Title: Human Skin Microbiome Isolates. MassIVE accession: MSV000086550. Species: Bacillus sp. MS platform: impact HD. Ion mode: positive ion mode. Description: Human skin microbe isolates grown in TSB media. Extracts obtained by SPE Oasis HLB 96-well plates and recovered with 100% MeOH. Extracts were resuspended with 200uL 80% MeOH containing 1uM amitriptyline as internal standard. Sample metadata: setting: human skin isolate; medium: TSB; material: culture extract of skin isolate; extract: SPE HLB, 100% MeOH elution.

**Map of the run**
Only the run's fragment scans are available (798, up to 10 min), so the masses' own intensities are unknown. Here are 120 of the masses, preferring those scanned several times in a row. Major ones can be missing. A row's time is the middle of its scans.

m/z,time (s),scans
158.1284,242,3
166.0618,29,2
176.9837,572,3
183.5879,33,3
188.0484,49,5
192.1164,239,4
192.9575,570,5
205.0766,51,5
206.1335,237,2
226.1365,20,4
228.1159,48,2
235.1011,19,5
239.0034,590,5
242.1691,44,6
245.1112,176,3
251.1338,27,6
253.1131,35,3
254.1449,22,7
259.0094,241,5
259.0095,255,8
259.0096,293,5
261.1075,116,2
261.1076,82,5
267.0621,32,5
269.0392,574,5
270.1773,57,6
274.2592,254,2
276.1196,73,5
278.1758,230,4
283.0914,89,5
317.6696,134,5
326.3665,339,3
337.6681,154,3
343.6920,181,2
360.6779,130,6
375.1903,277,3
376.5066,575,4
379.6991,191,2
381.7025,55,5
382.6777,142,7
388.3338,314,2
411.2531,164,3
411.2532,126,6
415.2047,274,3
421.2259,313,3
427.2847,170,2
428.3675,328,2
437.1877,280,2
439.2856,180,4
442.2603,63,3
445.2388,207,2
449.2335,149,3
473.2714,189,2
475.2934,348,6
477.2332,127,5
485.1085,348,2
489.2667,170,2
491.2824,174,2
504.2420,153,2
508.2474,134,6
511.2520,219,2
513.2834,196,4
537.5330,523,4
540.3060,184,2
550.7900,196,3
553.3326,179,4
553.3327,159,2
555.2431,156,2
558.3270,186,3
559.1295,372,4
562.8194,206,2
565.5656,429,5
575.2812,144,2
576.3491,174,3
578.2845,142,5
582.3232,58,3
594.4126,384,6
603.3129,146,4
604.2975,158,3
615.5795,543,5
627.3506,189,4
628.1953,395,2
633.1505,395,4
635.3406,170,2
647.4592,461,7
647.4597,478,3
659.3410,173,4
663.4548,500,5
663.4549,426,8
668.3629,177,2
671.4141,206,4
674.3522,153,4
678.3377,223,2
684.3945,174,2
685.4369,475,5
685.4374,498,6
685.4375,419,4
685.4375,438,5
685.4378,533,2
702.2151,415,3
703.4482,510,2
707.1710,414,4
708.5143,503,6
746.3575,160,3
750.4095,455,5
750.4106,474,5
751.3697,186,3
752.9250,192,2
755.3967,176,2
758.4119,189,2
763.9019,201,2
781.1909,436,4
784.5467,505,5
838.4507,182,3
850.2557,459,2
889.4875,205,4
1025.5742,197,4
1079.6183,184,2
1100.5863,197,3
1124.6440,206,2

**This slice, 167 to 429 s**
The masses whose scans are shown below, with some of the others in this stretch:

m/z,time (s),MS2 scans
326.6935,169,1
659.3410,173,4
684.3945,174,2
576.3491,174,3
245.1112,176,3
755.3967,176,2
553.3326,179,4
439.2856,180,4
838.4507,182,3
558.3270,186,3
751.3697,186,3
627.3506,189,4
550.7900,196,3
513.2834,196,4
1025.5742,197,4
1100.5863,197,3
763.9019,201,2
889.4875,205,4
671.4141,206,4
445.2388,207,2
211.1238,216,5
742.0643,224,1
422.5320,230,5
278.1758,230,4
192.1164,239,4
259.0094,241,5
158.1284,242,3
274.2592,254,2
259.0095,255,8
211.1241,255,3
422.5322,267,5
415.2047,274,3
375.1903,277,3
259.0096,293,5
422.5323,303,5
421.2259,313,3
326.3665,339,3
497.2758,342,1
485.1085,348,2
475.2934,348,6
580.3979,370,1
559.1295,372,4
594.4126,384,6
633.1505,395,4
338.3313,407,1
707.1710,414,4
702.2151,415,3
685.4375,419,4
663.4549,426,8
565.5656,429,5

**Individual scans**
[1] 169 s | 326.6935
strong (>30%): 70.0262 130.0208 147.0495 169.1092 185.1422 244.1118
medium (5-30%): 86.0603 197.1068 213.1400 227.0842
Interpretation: By mass alone: 86.0603 C4H8NO+.

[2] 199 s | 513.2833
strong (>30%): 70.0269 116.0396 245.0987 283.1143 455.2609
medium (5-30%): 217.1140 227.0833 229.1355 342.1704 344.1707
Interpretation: Unassigned.

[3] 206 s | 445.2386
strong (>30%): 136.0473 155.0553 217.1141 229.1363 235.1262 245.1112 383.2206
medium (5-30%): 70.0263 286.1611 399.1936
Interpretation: Likely magnesium adduct ion: MgC17H38N2O8Na+. Estimated probability 0.53.

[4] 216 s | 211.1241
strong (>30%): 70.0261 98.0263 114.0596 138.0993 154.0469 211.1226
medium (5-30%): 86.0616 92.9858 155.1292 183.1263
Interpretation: Unknown.

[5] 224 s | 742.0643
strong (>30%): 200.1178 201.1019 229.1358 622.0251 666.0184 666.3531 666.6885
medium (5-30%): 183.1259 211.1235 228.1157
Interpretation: Not annotated.

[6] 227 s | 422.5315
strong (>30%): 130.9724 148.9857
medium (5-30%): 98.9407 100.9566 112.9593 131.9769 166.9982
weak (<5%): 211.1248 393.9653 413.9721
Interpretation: Likely inorganic or metal-containing ion. Estimated probability 0.80.

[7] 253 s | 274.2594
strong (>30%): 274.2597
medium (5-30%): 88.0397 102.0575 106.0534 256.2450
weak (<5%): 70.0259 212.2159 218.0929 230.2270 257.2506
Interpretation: Unassigned.

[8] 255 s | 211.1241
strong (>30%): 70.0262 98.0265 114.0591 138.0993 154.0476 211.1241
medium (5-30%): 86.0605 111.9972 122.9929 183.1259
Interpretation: No confident match or formula.

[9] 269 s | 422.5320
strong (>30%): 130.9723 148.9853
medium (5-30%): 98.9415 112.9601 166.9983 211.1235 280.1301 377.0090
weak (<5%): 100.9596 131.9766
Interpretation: Likely inorganic or metal-containing ion. Estimated probability 0.80.

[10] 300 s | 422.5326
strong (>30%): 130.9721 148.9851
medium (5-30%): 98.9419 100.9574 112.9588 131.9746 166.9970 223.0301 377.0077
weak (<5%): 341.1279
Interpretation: Likely inorganic or metal-containing ion. Estimated probability 0.80.

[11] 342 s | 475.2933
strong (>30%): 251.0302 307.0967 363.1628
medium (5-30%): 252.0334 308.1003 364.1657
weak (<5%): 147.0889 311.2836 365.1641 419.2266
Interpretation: Best ion formula, uncertain: C26H35N8O+. Another ion of the same compound would help confirm this. Some main peaks are unassigned, so the spectrum may be mixed.

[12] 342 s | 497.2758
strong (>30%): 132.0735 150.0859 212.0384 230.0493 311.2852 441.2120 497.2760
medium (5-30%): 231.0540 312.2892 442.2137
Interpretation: Best ion formula, uncertain: C26H34N8NaO+. A better scan would help confirm this.

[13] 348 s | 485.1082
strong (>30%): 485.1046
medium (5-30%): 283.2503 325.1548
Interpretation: Likely siloxane background ion. A better scan would help confirm this. Estimated probability 0.93.

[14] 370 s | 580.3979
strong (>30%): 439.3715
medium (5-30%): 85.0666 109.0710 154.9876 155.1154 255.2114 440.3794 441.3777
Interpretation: The ion is C29H59NO8P+. Estimated probability 0.95. Class: Glycerophospholipids.
Peak assignments:
  255.2114: C19H27+

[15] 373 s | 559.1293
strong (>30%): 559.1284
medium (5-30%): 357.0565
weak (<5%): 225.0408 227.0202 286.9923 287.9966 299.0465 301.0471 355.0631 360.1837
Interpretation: Best ion formula, uncertain: C26H25ClN6NaO3S+. A better scan would help confirm this. Estimated probability 0.69.
Peak assignments:
  559.1284: precursor
  360.1837: C23H24N2O2+•
Structure candidates for C26H25ClN6O3S [M+Na]+, most likely first:
  N#CCCN(C1CCCC1)S(=O)(=O)c1ccc(Nc2ncc3c(n2)-c2ccc(Cl)cc2NC(=O)C3)cc1 (0.08)
  [C-]#[N+]CCN(C1CCCC1)S(=O)(=O)c1ccc(Nc2ncc3c(n2)-c2ccc(Cl)cc2NC(=O)C3)cc1 (0.03)
  other (0.89)

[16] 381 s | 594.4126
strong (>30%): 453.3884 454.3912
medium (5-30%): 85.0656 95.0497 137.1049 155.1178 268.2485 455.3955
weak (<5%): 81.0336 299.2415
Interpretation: The ion is C30H61NO8P+.

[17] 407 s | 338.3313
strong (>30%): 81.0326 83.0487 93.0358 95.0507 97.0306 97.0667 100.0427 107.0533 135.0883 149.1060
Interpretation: By mass alone: 83.0487 C5H7O+.

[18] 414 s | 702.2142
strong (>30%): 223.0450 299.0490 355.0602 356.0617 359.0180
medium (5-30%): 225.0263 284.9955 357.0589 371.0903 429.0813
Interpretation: Formula C30H34F3N3O13 ([M+H]+), rings plus double bonds: 14. No structure assigned.
Peak assignments:
  223.0450: C7H11O8+

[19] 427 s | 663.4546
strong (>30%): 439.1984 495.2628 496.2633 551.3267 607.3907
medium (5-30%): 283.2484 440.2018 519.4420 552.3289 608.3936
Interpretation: Putatively Tris(2,4-di-tert-butylphenyl)phosphate (C42H63O4P, [M+H]+): CC(C)(C)c1ccc(OP(=O)(Oc2ccc(C(C)(C)C)cc2C(C)(C)C)Oc2ccc(C(C)(C)C)cc2C(C)(C)C)c(C(C)(C)C)c1.
Peak assignments:
  607.3907: C38H56O4P+ (loss of C4H8)
  551.3267: C34H48O4P+

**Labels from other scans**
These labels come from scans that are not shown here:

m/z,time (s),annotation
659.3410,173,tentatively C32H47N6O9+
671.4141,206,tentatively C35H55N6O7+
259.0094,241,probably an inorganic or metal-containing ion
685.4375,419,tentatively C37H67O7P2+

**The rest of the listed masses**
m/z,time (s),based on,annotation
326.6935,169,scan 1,unknown
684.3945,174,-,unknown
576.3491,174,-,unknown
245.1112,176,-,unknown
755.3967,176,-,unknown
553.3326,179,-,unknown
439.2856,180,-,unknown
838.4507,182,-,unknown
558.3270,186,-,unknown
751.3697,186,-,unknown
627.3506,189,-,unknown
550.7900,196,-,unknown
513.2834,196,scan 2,unknown
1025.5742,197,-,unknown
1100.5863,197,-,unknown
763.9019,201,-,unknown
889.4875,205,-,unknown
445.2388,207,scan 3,probably a magnesium adduct ion
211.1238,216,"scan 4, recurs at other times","unknown (perhaps background, or a peak's tail)"
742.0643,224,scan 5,unknown
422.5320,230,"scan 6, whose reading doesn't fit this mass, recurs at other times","unknown (perhaps background, or a peak's tail)"
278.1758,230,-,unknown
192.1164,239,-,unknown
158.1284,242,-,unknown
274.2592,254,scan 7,unknown
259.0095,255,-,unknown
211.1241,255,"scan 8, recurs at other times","unknown (perhaps background, or a peak's tail)"
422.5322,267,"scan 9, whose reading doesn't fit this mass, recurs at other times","unknown (perhaps background, or a peak's tail)"
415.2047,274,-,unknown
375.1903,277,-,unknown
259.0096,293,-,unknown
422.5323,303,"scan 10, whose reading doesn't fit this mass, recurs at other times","unknown (perhaps background, or a peak's tail)"
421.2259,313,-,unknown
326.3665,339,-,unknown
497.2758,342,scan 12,tentatively C26H34N8NaO+
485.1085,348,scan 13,probably a siloxane background ion
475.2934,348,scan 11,tentatively C26H35N8O+ (the spectrum may be mixed)
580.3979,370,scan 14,C29H59NO8P+
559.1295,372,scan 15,tentatively C26H25ClN6NaO3S+
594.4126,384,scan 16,probably C30H61NO8P+
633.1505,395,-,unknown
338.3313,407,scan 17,unknown
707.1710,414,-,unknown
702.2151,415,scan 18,probably C30H34F3N3O13 [M+H]+
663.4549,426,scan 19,"putatively Tris(2,4-di-tert-butylphenyl)phosphate, C42H63O4P [M+H]+, usually a lab contaminant"
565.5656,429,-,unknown